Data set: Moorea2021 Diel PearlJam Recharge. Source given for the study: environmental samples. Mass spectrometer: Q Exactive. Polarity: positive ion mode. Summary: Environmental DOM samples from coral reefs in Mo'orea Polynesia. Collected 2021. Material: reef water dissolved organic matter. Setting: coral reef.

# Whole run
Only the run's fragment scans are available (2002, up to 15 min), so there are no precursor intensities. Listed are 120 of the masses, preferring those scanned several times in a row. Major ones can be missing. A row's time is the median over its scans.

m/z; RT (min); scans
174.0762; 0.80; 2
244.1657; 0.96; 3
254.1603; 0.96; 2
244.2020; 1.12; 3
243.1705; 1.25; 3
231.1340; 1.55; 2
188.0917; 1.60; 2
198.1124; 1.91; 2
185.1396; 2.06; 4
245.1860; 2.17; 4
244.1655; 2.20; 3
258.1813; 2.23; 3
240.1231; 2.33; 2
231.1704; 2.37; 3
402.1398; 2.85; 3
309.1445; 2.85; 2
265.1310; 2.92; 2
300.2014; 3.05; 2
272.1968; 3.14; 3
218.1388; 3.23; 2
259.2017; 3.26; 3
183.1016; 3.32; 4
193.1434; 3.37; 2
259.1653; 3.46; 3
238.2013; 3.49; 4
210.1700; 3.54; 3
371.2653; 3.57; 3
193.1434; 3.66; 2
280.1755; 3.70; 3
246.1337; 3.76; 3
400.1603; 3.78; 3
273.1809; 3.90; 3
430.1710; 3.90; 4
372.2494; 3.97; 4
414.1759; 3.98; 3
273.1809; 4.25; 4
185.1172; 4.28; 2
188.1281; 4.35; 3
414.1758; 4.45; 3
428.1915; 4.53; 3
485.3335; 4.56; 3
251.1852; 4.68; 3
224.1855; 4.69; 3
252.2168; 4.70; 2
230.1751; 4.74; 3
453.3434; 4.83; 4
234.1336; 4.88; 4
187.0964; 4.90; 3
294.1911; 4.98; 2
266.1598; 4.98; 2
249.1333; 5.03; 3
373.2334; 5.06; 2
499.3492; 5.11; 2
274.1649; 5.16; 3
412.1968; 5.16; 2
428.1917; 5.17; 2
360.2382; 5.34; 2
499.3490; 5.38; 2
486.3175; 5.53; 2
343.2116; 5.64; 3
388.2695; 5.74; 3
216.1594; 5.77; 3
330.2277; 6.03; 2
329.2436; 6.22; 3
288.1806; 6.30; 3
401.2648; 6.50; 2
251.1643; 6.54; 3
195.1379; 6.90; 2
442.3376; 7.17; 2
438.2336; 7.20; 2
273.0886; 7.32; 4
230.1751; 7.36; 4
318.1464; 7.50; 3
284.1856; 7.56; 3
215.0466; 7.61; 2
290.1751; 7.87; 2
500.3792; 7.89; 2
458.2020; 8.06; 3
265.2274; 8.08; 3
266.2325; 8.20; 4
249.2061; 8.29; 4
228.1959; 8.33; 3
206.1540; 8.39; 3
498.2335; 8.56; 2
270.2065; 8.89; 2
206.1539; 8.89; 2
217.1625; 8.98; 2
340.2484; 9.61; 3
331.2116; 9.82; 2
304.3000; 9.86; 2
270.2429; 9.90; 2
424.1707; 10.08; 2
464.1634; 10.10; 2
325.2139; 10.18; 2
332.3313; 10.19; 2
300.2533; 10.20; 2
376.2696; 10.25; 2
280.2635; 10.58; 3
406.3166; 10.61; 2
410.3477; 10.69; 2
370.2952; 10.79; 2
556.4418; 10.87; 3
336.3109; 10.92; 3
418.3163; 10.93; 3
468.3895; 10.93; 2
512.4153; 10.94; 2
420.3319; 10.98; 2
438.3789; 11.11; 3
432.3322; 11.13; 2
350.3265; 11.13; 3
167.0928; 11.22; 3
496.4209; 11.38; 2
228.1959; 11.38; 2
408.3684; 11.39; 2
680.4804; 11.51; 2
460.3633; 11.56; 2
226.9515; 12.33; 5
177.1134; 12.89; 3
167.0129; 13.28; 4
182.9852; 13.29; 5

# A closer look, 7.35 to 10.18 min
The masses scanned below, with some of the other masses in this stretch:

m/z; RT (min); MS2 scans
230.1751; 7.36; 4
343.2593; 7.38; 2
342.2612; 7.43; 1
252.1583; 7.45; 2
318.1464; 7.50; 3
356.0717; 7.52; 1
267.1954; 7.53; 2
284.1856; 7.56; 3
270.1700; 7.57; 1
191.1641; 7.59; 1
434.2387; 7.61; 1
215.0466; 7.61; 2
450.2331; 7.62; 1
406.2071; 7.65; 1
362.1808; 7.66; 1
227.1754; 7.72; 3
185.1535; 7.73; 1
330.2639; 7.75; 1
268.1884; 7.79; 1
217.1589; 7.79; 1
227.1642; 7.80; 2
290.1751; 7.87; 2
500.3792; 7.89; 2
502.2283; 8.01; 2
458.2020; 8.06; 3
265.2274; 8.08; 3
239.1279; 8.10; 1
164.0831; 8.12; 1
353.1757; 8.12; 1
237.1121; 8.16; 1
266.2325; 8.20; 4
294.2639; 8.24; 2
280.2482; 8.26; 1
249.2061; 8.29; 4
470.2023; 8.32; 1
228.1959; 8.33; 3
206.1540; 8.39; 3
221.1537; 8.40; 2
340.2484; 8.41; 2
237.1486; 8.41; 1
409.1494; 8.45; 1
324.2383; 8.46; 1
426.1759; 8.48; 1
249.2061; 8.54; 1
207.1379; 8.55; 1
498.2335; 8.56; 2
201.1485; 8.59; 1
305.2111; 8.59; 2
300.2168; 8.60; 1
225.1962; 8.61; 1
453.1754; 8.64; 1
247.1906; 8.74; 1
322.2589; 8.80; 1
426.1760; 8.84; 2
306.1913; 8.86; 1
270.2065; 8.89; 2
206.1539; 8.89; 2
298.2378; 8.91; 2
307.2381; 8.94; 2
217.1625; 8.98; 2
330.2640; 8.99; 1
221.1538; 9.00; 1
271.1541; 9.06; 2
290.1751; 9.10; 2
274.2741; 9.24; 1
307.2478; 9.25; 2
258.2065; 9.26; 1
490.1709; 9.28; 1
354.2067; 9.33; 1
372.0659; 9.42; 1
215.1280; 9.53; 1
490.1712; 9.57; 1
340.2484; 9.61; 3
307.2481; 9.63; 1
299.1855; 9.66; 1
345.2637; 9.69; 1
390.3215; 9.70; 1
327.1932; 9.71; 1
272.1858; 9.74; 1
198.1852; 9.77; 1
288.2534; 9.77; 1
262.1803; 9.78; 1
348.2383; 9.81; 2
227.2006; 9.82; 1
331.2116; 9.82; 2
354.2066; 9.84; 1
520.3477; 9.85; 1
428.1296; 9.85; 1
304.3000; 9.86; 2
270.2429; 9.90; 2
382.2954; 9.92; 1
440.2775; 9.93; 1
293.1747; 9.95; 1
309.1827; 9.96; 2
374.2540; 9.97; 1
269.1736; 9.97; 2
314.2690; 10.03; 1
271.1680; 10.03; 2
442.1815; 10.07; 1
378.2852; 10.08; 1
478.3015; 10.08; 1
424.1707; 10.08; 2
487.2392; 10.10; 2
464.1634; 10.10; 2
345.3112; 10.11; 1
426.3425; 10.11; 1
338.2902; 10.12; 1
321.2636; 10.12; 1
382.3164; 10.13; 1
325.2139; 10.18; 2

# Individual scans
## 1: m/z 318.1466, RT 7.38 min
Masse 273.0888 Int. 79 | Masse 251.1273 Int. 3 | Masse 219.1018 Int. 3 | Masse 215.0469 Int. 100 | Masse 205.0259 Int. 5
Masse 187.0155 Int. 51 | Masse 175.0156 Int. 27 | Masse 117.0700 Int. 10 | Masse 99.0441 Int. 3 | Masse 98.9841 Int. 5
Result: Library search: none. Candidate ion formulas, none certain: C14H25NO5P+ 0.78. The first would be C14H24NO5P as [M+H]+. If C14H25NO5P+: fragments: 273.0888 C12H18O5P+, 215.0469 C9H12O4P+, 205.0259 C7H10O5P+, 187.0155 C7H8O4P+, 175.0156 C6H8O4P+, 117.0700 C9H9+, 98.9841 H4O4P+. Neutral losses: C2H7N to 273.0888.

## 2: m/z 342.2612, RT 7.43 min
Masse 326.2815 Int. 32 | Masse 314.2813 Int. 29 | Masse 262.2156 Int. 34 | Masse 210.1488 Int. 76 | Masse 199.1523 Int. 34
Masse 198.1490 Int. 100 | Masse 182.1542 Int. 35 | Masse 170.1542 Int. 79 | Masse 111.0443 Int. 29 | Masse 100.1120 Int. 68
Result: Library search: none. No confident formula. Small ions: 111.0443 C6H7O2+, 100.1120 C6H14N+.

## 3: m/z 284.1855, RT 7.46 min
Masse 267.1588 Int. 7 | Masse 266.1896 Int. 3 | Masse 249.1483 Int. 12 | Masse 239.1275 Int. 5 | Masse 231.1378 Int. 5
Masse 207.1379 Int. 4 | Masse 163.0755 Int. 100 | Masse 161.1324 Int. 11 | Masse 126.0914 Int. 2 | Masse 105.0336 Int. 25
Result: C15H26NO4+; most likely C15H22O4 as [M+NH4]+. No structure assigned. Some main peaks are unassigned, so the spectrum may be mixed.

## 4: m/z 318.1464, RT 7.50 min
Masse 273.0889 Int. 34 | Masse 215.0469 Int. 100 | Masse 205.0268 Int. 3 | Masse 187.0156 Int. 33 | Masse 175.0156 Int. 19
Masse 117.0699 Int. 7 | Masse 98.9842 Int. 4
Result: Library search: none. Candidate ion formulas, none certain: C14H25NO5P+ 0.63; C19H21NNaO2+ 0.11. The first would be C14H24NO5P as [M+H]+. If C14H25NO5P+: fragment formulas: 273.0889 C12H18O5P+, 215.0469 C9H12O4P+, 187.0156 C7H8O4P+, 175.0156 C6H8O4P+, 117.0699 C9H9+. Neutral losses: C2H7N to 273.0889.

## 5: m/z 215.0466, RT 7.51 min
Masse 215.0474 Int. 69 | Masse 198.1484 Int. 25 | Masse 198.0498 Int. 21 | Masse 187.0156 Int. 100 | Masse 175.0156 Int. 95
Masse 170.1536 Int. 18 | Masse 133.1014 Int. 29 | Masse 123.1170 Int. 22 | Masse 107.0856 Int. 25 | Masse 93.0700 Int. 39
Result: C9H12O4P+; most likely C9H11O4P as [M+H]+. No structure assigned.
Peak formulas, by exact mass:
  93.0700 C7H9+
  107.0856 C8H11+
  175.0156 C6H8O4P+
  187.0156 C7H8O4P+
  215.0474 C9H12O4P+ precursor

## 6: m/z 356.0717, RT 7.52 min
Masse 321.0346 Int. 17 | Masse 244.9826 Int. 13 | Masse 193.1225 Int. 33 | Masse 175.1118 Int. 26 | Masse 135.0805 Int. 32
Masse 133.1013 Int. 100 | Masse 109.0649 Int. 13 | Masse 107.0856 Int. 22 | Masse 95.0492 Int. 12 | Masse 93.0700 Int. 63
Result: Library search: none. Candidate ion formulas, none certain: C16H19ClNO4S+ 0.35. Neutral losses: H2O + NH3 to 321.0346. Small ions: 135.0805 C9H11O+, 133.1013 C10H13+, 109.0649 C7H9O+, 107.0856 C8H11+, 95.0492 C6H7O+, 93.0700 C7H9+.

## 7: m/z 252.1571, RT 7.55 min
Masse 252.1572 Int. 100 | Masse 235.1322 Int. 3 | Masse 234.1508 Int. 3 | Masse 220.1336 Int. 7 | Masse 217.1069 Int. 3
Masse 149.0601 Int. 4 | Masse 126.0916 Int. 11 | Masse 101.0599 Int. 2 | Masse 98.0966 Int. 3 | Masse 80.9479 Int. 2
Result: The ion is C12H23NNaO3+. Another ion of the same compound would help confirm this.

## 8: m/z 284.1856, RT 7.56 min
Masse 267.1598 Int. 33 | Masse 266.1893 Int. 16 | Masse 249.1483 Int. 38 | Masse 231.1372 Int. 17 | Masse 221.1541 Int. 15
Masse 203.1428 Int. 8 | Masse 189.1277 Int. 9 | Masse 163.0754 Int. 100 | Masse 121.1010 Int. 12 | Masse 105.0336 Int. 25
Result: C15H26NO4+; most likely C15H22O4 as [M+NH4]+. No structure assigned.
Peak formulas, by exact mass:
  105.0336 C7H5O+
  121.1010 C9H13+
  189.1277 C13H17O+
  203.1428 C14H19O+
  221.1541 C14H21O2+
  231.1372 C15H19O2+
  249.1483 C15H21O3+
  267.1598 C15H23O4+

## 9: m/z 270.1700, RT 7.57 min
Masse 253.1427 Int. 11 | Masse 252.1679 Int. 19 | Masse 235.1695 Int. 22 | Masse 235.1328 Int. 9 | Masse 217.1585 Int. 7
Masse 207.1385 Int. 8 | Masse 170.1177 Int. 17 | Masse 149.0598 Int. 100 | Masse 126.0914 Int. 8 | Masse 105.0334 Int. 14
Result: C14H24NO4+; most likely C14H20O4 as [M+NH4]+. No structure assigned. Some main peaks are unassigned, so the spectrum may be mixed.

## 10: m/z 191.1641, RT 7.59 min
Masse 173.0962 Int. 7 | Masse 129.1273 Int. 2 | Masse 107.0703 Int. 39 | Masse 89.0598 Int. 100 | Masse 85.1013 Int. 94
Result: [M+H]+ of C10H22O3; best candidate, uncertain: 2-[2-(Hexyloxy)ethoxy]ethanol, CCCCCCOCCOCCO. Likely class: Organooxygen compounds.
Peak formulas, by exact mass:
  85.1013 C6H13+
  89.0598 C4H9O2+
  107.0703 C4H11O3+
Structure candidates for C10H22O3 [M+H]+, most likely first:
  2-[2-(Hexyloxy)ethoxy]ethanol, CCCCCCOCCOCCO: 0.52
  2-[2-(4-methylpentoxy)ethoxy]ethanol, CC(C)CCCOCCOCCO: 0.03
  something else: 0.45

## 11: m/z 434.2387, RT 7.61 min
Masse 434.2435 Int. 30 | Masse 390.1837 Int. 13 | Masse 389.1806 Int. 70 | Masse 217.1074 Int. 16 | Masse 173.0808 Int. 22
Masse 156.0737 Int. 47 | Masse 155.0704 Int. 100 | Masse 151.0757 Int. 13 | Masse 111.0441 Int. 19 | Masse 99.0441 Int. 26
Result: Ion formula probably C20H36NO9+.
Peak formulas, by exact mass:
  99.0441 C5H7O2+
  111.0441 C6H7O2+
  151.0757 C9H11O2+
  155.0704 C8H11O3+
  173.0808 C8H13O4+
  217.1074 C10H17O5+
  389.1806 C18H29O9+
  434.2435 C20H36NO9+ precursor

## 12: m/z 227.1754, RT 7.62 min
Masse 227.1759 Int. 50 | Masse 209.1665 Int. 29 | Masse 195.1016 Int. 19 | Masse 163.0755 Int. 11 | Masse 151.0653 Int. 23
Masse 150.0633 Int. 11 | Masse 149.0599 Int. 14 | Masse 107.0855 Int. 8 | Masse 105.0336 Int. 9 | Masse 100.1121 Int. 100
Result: Ion formula probably C12H23N2O2+.

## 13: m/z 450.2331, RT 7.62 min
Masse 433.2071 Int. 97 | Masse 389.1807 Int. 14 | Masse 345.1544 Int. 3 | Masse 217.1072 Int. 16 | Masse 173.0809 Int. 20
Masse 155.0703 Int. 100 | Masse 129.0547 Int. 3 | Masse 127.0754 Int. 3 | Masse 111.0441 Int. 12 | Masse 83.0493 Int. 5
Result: Likely 1,4,7,14,17,20-hexaoxacyclohexacosane-8,13,21,26-tetrone, O=C1CCCCC(=O)OCCOCCOC(=O)CCCCC(=O)OCCOCCO1 (C20H32O10, [M+NH4]+).
Peak formulas, by exact mass:
  83.0493 C5H7O+
  111.0441 C6H7O2+
  155.0703 C8H11O3+
  173.0809 C8H13O4+
  217.1072 C10H17O5+
  389.1807 C18H29O9+
  433.2071 C20H33O10+
Structure candidates for C20H32O10 [M+NH4]+, most likely first:
  1,4,7,14,17,20-hexaoxacyclohexacosane-8,13,21,26-tetrone, O=C1CCCCC(=O)OCCOCCOC(=O)CCCCC(=O)OCCOCCO1: 0.73
  something else: 0.27

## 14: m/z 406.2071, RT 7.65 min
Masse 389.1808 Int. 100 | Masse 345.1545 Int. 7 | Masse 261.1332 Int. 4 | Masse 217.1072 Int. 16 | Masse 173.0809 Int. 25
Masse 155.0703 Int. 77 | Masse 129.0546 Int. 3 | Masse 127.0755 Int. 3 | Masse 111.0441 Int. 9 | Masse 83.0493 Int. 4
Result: [M+NH4]+ of C18H28O9; best candidate, uncertain: 1,4,7,14,17-pentaoxacyclotricosane-8,13,18,23-tetrone, O=C1CCCCC(=O)OCCOC(=O)CCCCC(=O)OCCOCCO1. Likely class: Carboxylic acids and derivatives.
Peak formulas, by exact mass:
  83.0493 C5H7O+
  111.0441 C6H7O2+
  155.0703 C8H11O3+
  173.0809 C8H13O4+
  217.1072 C10H17O5+
  345.1545 C16H25O8+
  389.1808 C18H29O9+
Structure candidates for C18H28O9 [M+NH4]+, most likely first:
  1,4,7,14,17-pentaoxacyclotricosane-8,13,18,23-tetrone, O=C1CCCCC(=O)OCCOC(=O)CCCCC(=O)OCCOCCO1: 0.64
  something else: 0.36

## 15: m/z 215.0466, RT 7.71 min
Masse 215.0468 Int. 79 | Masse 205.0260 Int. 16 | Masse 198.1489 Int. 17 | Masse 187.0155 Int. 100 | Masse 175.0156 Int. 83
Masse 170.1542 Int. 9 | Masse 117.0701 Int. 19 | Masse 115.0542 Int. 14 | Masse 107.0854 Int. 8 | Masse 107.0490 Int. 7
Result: C9H12O4P+; most likely C9H11O4P as [M+H]+. No structure assigned.
Peak formulas, by exact mass:
  107.0490 C7H7O+
  107.0854 C8H11+
  115.0542 C9H7+
  117.0701 C9H9+
  175.0156 C6H8O4P+
  187.0155 C7H8O4P+
  215.0468 C9H12O4P+ precursor

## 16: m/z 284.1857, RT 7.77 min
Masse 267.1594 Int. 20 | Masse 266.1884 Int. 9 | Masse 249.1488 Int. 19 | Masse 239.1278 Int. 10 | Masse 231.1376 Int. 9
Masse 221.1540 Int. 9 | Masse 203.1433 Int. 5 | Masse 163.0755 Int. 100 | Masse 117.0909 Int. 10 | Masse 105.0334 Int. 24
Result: C15H26NO4+; most likely C15H22O4 as [M+NH4]+. No structure assigned. Some main peaks are unassigned, so the spectrum may be mixed.

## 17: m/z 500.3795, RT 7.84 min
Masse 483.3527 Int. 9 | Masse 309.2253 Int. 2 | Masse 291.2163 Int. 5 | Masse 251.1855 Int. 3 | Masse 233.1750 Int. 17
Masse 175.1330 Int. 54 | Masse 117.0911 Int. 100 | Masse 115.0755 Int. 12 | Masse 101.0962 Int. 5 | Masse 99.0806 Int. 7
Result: Likely PPG (8), CC(O)COC(C)COC(C)COC(C)COC(C)COC(C)COC(C)COC(C)CO (C24H50O9, [M+NH4]+). Likely class: Organooxygen compounds.
Peak formulas, by exact mass:
  99.0806 C6H11O+
  101.0962 C6H13O+
  115.0755 C6H11O2+
  117.0911 C6H13O2+
  175.1330 C9H19O3+
  233.1750 C12H25O4+
  483.3527 C24H51O9+
Structure candidates for C24H50O9 [M+NH4]+, most likely first:
  PPG (8), CC(O)COC(C)COC(C)COC(C)COC(C)COC(C)COC(C)COC(C)CO: 0.77
  OCCCOCCCOCCCOCCCOCCCOCCCOCCCOCCCO: 0.05
  CC(O)COC(C)COC(C)COC(C)COCC(C)OCC(C)OCC(C)OCC(C)O: 0.04
  something else: 0.14

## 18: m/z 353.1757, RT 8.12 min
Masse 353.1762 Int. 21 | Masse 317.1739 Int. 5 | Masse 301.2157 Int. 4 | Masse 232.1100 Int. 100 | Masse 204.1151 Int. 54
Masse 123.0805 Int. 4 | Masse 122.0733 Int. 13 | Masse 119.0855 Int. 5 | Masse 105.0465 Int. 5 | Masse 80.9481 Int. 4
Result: C16H31Cl2N2O2+; most likely C16H30Cl2N2O2 as [M+H]+. No structure assigned.
Peak formulas, by exact mass:
  105.0465 C5H10Cl+
  119.0855 C9H11+
  122.0733 C5H13ClN+
  204.1151 C10H19ClNO+
  232.1100 C11H19ClNO2+
  353.1762 C16H31Cl2N2O2+ precursor
Structure candidates for C16H30Cl2N2O2 [M+H]+, most likely first:
  O=C(CCCCC(=O)NCCCCCCl)NCCCCCCl (in silico): 0.14
  something else: 0.86

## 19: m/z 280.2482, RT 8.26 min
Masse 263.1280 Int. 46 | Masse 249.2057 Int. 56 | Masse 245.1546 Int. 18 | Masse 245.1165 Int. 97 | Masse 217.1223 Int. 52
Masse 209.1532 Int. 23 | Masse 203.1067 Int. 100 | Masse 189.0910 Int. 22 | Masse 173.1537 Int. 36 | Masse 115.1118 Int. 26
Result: Ion formula probably C14H34NO4+. The call may need more than this one scan. Some main peaks are unassigned, so the spectrum may be mixed.

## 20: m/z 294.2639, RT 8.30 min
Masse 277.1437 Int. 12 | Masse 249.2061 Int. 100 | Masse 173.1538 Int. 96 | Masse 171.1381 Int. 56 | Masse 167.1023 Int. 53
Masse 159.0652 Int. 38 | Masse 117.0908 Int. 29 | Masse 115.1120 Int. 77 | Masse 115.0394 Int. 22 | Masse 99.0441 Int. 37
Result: C15H36NO4+; most likely C15H32O4 as [M+NH4]+. No structure assigned.

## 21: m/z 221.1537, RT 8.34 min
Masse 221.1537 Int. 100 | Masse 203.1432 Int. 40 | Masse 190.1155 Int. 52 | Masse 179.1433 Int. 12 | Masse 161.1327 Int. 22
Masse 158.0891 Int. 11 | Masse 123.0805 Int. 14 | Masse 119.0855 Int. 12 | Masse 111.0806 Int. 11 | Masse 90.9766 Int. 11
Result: The ion is C14H21O2+.
Peak formulas, by exact mass:
  111.0806 C7H11O+
  119.0855 C9H11+
  123.0805 C8H11O+
  161.1327 C12H17+
  179.1433 C12H19O+
  203.1432 C14H19O+
  221.1537 C14H21O2+ precursor

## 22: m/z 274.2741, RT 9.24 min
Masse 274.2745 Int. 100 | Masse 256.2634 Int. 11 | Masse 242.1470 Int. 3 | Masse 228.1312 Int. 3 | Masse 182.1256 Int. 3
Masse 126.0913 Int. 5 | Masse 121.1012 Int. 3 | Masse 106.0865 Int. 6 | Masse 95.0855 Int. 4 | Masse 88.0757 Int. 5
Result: The ion is C16H36NO2+.

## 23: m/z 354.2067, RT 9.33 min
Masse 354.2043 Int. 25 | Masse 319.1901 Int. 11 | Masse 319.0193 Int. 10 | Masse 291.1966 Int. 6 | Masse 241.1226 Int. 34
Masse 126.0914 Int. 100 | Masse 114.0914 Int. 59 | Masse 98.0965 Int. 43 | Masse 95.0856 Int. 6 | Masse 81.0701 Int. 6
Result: The ion is C22H28NO3+.
Peak formulas, by exact mass:
  81.0701 C6H9+
  95.0856 C7H11+
  98.0965 C6H12N+
  114.0914 C6H12NO+
  126.0914 C7H12NO+
  241.1226 C16H17O2+
  354.2043 C22H28NO3+ precursor

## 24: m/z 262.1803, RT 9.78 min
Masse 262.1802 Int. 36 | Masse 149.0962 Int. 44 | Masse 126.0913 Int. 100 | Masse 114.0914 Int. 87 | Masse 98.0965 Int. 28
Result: The ion is C16H24NO2+.
Peak formulas, by exact mass:
  98.0965 C6H12N+
  114.0914 C6H12NO+
  126.0913 C7H12NO+
  149.0962 C10H13O+
  262.1802 C16H24NO2+ precursor

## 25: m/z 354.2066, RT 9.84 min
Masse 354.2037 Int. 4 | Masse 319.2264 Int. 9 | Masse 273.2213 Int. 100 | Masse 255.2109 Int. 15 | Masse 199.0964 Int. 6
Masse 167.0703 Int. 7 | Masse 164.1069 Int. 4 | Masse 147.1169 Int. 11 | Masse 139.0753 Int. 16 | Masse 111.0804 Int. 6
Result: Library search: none. No confident formula. Small ions: 147.1169 C11H15+, 111.0804 C7H11O+.

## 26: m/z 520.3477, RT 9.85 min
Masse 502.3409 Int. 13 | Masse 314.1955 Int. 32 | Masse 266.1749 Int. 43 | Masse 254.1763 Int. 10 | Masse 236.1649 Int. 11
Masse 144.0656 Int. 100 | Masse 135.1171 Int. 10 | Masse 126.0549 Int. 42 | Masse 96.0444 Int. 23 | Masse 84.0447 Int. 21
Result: C26H50NO9+; most likely C26H49NO9 as [M+H]+. No structure assigned.
Peak formulas, by exact mass:
  84.0447 C4H6NO+
  96.0444 C5H6NO+
  126.0549 C6H8NO2+
  135.1171 C10H15+
  144.0656 C6H10NO3+
  236.1649 C14H22NO2+
  266.1749 C15H24NO3+
  314.1955 C16H28NO5+

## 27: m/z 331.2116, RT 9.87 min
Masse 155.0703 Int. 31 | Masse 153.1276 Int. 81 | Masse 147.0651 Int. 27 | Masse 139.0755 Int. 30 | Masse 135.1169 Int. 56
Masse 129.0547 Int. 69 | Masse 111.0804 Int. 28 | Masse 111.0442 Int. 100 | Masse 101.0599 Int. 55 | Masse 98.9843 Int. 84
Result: C17H31O6+; most likely C17H30O6 as [M+H]+. No structure assigned. Likely class: Fatty Acyls.
Peak formulas, by exact mass:
  101.0599 C5H9O2+
  111.0442 C6H7O2+
  111.0804 C7H11O+
  129.0547 C6H9O3+
  135.1169 C10H15+
  139.0755 C8H11O2+
  147.0651 C6H11O4+
  153.1276 C10H17O+
  155.0703 C8H11O3+

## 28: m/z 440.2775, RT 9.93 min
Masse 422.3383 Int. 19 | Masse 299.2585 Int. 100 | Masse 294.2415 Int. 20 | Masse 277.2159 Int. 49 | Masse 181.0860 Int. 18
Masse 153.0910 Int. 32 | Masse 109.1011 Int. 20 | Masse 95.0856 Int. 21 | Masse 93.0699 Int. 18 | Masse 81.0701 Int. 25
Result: Lipid: LPE 15:0 (C20H42NO7P, [M+H]+).
Peak formulas, by exact mass:
  81.0701 C6H9+
  93.0699 C7H9+
  95.0856 C7H11+
  109.1011 C8H13+
  153.0910 C9H13O2+
  181.0860 C10H13O3+
  277.2159 C18H29O2+
  299.2585 C18H35O3+

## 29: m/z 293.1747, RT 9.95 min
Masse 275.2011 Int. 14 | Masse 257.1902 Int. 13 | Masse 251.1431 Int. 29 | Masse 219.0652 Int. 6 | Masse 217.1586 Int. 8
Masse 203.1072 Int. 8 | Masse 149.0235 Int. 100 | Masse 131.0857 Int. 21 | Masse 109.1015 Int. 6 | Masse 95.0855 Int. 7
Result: C17H25O4+; most likely C17H24O4 as [M+H]+. No structure assigned.
Peak formulas, by exact mass:
  95.0855 C7H11+
  109.1015 C8H13+
  131.0857 C10H11+
  149.0235 C8H5O3+
  203.1072 C13H15O2+
  217.1586 C15H21O+

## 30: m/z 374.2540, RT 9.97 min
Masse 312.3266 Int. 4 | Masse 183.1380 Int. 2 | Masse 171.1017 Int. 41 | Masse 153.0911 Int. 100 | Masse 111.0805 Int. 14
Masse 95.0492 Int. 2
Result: The ion is C19H36NO6+.
Peak formulas, by exact mass:
  111.0805 C7H11O+
  153.0911 C9H13O2+
  171.1017 C9H15O3+

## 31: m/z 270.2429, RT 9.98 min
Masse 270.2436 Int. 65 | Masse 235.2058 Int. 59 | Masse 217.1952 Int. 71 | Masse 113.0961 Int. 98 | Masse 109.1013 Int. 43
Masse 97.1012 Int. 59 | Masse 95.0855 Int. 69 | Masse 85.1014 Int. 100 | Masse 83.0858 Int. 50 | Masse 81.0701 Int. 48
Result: The ion is C16H32NO2+.
Peak formulas, by exact mass:
  81.0701 C6H9+
  83.0858 C6H11+
  85.1014 C6H13+
  95.0855 C7H11+
  97.1012 C7H13+
  109.1013 C8H13+
  113.0961 C7H13O+
  217.1952 C16H25+
  235.2058 C16H27O+
  270.2436 C16H32NO2+ precursor

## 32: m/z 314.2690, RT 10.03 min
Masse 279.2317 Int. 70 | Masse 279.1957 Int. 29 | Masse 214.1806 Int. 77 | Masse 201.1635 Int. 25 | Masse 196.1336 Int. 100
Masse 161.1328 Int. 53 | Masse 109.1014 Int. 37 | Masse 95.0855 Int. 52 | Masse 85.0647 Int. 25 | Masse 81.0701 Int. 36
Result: Ion formula probably C18H36NO3+.
Peak formulas, by exact mass:
  81.0701 C6H9+
  85.0647 C5H9O+
  95.0855 C7H11+
  109.1014 C8H13+
  161.1328 C12H17+
  201.1635 C15H21+
  214.1806 C12H24NO2+
  279.2317 C18H31O2+

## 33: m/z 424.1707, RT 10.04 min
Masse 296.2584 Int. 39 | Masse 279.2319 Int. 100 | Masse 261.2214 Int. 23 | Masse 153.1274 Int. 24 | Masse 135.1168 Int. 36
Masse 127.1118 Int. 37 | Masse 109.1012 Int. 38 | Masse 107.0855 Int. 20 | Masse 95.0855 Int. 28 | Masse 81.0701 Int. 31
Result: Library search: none. No confident formula. Small ions: 153.1274 C10H17O+, 135.1168 C10H15+, 127.1118 C8H15O+, 109.1012 C8H13+, 107.0855 C8H11+, 95.0855 C7H11+, 81.0701 C6H9+.

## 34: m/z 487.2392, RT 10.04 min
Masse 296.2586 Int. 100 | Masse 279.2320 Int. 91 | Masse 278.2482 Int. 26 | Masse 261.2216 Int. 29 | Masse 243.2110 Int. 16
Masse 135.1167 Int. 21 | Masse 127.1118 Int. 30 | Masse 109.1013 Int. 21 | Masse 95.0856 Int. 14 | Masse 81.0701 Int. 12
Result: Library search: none. Candidate ion formulas, none certain: C21H35N4O9+ 0.18. Small ions: 135.1167 C10H15+, 127.1118 C8H15O+, 109.1013 C8H13+, 95.0856 C7H11+, 81.0701 C6H9+.

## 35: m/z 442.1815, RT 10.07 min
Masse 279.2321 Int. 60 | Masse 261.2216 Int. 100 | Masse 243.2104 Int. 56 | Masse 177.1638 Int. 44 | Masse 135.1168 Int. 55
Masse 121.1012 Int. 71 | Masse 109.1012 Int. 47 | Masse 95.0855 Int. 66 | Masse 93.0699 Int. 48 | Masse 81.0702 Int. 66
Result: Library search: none. Candidate ion formulas, none certain: C21H33NO5PS+ 0.10. Small ions: 135.1168 C10H15+, 121.1012 C9H13+, 109.1012 C8H13+, 95.0855 C7H11+, 93.0699 C7H9+, 81.0702 C6H9+.

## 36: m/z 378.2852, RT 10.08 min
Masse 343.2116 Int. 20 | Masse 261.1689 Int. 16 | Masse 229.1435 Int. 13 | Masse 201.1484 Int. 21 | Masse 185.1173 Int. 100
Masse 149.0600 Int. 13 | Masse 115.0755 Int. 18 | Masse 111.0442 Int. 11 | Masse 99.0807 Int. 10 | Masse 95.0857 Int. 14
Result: Ion formula probably C19H40NO6+.
Peak formulas, by exact mass:
  95.0857 C7H11+
  99.0807 C6H11O+
  111.0442 C6H7O2+
  115.0755 C6H11O2+
  149.0600 C9H9O2+
  185.1173 C10H17O3+
  201.1484 C11H21O3+
  261.1689 C13H25O5+

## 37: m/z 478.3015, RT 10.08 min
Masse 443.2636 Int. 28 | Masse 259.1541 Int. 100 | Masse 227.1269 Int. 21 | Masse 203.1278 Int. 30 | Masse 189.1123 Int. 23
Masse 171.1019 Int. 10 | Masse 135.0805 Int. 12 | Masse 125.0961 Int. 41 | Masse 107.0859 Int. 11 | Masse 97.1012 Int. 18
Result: Ion formula probably C23H44NO9+.
Peak formulas, by exact mass:
  97.1012 C7H13+
  107.0859 C8H11+
  125.0961 C8H13O+
  135.0805 C9H11O+
  171.1019 C9H15O3+
  189.1123 C9H17O4+
  203.1278 C10H19O4+
  227.1269 C12H19O4+
  259.1541 C13H23O5+
  443.2636 C23H39O8+

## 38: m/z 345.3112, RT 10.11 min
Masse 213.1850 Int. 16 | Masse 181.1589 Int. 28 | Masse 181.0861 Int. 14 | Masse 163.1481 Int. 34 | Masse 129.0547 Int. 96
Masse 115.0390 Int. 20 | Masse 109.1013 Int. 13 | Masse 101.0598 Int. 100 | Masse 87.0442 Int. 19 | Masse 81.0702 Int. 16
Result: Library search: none. Candidate ion formulas, none certain: C19H41N2O3+ 0.69. If C19H41N2O3+: assigned product ions: 213.1850 C13H25O2+, 181.1589 C12H21O+, 163.1481 C12H19+, 129.0547 C6H9O3+, 115.0390 C5H7O3+, 109.1013 C8H13+, 101.0598 C5H9O2+, 87.0442 C4H7O2+, 81.0702 C6H9+.

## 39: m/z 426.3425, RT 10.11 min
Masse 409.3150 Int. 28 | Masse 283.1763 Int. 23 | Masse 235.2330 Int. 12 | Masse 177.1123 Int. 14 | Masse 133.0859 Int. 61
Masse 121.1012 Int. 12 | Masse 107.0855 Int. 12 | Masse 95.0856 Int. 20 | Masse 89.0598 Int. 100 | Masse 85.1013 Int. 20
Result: C21H48NO7+; most likely C21H44O7 as [M+NH4]+. No structure assigned. Likely class: Organooxygen compounds.
Peak formulas, by exact mass:
  85.1013 C6H13+
  89.0598 C4H9O2+
  95.0856 C7H11+
  107.0855 C8H11+
  121.1012 C9H13+
  133.0859 C6H13O3+
  177.1123 C8H17O4+
  409.3150 C21H45O7+
Structure candidates for C21H44O7 [M+NH4]+, most likely first:
  CCCCCCCCCOCCOCCOCCOCCOCCOCCO: 0.49
  something else: 0.51

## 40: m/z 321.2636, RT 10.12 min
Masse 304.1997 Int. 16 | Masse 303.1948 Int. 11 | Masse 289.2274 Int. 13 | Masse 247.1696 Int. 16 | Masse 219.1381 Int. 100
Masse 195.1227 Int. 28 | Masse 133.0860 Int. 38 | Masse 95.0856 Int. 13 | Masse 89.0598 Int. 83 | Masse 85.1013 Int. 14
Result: C17H37O5+; most likely C17H36O5 as [M+H]+. No structure assigned. Likely class: Organooxygen compounds. This scan alone may not settle the call.
Peak formulas, by exact mass:
  85.1013 C6H13+
  95.0856 C7H11+
  195.1227 C8H19O5+
Structure candidates for C17H36O5 [M+H]+, most likely first:
  2-[2-[2-(2-nonoxyethoxy)ethoxy]ethoxy]ethanol, CCCCCCCCCOCCOCCOCCOCCO: 0.44
  2-[2-[2-[2-(7-methyloctoxy)ethoxy]ethoxy]ethoxy]ethanol, CC(C)CCCCCCOCCOCCOCCOCCO: 0.04
  2-[2-[2-[2-(2-methyloctoxy)ethoxy]ethoxy]ethoxy]ethanol, CCCCCCC(C)COCCOCCOCCOCCO: 0.03
  2-[2-[2-[2-(3-methyloctoxy)ethoxy]ethoxy]ethoxy]ethanol, CCCCCC(C)CCOCCOCCOCCOCCO: 0.03
  2-[2-[2-[2-(6-methyloctoxy)ethoxy]ethoxy]ethoxy]ethanol, CCC(C)CCCCCOCCOCCOCCOCCO: 0.03
  something else: 0.43

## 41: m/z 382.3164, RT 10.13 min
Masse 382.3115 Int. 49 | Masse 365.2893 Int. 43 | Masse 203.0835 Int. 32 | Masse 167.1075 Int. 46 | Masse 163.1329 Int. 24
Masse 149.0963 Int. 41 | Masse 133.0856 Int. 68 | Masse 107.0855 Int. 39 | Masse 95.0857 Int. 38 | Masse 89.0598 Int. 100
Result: C19H44NO6+; most likely C19H40O6 as [M+NH4]+. No structure assigned. Likely class: Organooxygen compounds. This scan alone may not settle the call.
Peak formulas, by exact mass:
  89.0598 C4H9O2+
  95.0857 C7H11+
  107.0855 C8H11+
  133.0856 C6H13O3+
  149.0963 C10H13O+
  163.1329 C8H19O3+
  167.1075 C10H15O2+
  365.2893 C19H41O6+

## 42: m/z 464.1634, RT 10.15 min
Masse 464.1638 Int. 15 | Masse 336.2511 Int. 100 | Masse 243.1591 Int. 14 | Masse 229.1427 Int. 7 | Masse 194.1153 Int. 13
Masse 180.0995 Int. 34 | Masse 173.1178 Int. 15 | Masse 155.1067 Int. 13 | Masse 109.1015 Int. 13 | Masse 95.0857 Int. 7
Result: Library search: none. No confident formula. Small ions: 173.1178 C9H17O3+, 155.1067 C9H15O2+, 109.1015 C8H13+, 95.0857 C7H11+.

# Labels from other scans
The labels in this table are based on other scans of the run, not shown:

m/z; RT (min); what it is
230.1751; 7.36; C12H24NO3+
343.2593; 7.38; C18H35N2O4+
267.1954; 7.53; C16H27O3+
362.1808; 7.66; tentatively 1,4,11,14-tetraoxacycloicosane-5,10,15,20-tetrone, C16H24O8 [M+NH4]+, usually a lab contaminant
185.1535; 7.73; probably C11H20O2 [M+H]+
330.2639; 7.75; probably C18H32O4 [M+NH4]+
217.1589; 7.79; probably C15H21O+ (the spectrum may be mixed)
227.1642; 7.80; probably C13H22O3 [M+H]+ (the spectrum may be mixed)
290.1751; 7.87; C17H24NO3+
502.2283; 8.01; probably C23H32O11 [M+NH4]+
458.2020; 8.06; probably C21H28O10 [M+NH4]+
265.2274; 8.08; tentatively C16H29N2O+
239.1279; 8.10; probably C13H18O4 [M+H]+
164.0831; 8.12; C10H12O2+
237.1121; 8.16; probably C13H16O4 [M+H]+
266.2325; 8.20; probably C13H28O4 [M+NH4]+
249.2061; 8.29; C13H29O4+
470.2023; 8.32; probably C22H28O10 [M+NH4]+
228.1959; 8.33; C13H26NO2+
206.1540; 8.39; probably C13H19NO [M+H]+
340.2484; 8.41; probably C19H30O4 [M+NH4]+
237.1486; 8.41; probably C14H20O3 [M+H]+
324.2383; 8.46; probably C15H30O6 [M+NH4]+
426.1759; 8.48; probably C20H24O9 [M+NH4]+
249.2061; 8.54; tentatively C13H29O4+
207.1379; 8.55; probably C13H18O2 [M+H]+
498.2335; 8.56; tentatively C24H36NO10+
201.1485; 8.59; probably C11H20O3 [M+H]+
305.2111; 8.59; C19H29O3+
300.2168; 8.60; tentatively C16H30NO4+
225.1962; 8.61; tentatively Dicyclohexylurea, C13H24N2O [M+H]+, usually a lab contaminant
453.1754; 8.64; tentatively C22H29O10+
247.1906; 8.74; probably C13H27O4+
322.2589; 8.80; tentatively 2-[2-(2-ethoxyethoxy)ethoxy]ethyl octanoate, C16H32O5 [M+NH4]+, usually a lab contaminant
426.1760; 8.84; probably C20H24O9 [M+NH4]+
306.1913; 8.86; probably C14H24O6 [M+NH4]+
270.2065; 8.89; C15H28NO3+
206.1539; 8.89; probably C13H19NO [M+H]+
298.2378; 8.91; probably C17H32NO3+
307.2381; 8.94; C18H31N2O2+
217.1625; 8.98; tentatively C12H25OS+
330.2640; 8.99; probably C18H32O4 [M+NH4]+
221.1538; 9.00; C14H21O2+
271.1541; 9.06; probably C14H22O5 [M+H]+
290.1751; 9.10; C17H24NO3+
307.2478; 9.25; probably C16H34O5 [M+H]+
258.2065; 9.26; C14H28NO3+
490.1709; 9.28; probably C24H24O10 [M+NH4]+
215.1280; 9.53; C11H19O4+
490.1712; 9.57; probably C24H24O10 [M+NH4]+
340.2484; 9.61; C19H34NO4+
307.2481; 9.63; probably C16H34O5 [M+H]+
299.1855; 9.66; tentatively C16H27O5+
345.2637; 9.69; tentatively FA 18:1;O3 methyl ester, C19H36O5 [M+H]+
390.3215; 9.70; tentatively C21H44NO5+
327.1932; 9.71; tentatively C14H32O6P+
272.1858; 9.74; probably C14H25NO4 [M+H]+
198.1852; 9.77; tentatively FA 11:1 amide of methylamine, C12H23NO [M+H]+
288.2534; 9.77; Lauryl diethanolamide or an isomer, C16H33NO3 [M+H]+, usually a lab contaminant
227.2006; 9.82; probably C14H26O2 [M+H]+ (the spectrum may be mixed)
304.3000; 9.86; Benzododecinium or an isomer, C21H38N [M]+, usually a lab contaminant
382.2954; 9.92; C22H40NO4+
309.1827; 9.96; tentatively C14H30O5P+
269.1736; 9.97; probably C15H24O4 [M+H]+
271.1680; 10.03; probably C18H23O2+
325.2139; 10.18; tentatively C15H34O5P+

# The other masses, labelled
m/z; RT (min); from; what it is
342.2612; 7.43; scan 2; no label
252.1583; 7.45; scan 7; probably C12H23NNaO3+
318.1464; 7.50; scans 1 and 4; no label
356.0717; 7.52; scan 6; no label
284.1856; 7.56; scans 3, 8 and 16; probably C15H22O4 [M+NH4]+ (the spectrum may be mixed)
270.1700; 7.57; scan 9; probably C14H20O4 [M+NH4]+ (the spectrum may be mixed)
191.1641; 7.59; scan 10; tentatively 2-[2-(Hexyloxy)ethoxy]ethanol, C10H22O3 [M+H]+, usually a lab contaminant
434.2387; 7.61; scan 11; tentatively C20H36NO9+
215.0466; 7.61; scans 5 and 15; probably C9H11O4P [M+H]+
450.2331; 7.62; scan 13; likely 1,4,7,14,17,20-hexaoxacyclohexacosane-8,13,21,26-tetrone, C20H32O10 [M+NH4]+, usually a lab contaminant
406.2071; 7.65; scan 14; tentatively 1,4,7,14,17-pentaoxacyclotricosane-8,13,18,23-tetrone, C18H28O9 [M+NH4]+, usually a lab contaminant
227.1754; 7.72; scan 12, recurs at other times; tentatively C12H23N2O2+ (perhaps background, or a peak's tail)
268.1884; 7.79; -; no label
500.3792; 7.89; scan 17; likely PPG (8), C24H50O9 [M+NH4]+, usually a lab contaminant
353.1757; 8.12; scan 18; probably C16H30Cl2N2O2 [M+H]+
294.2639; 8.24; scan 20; probably C15H32O4 [M+NH4]+
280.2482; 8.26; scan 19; tentatively C14H34NO4+ (the spectrum may be mixed)
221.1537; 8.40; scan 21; C14H21O2+
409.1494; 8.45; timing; probably [M+H]+ of the molecule that gives 426.1759 (C20H24O9)
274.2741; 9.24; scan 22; probably C16H36NO2+
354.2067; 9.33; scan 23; C22H28NO3+
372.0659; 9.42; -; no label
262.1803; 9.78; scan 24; C16H24NO2+
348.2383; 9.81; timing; probably [M+NH4]+ of the molecule that gives 331.2116 (C17H30O6)
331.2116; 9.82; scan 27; probably C17H30O6 [M+H]+
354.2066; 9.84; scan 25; no label
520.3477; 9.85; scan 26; probably C26H49NO9 [M+H]+
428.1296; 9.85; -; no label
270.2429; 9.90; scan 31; C16H32NO2+
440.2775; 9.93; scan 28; LPE 15:0, C20H42NO7P [M+H]+
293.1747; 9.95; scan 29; probably C17H24O4 [M+H]+
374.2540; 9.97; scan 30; C19H36NO6+
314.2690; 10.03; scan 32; tentatively C18H36NO3+
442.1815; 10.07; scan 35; no label
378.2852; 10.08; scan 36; tentatively C19H40NO6+
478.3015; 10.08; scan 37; tentatively C23H44NO9+
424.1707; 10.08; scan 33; no label
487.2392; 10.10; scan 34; no label
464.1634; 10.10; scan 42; no label
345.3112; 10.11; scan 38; no label
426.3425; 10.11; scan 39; probably C21H44O7 [M+NH4]+
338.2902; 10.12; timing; probably [M+NH4]+ of the molecule that gives 321.2636 (C17H36O5)
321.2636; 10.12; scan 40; probably C17H36O5 [M+H]+
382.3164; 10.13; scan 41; probably C19H40O6 [M+NH4]+

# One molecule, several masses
- At 8.48 min, 2 masses probably come from one molecule, C20H24O9: 426.1759 [M+NH4]+ and 409.1494 [M+H]+.
- At 9.82 min, 2 masses probably come from one molecule, C17H30O6: 331.2116 [M+H]+ and 348.2383 [M+NH4]+.
- At 10.12 min, 2 masses probably come from one molecule, C17H36O5: 321.2636 [M+H]+ and 338.2902 [M+NH4]+.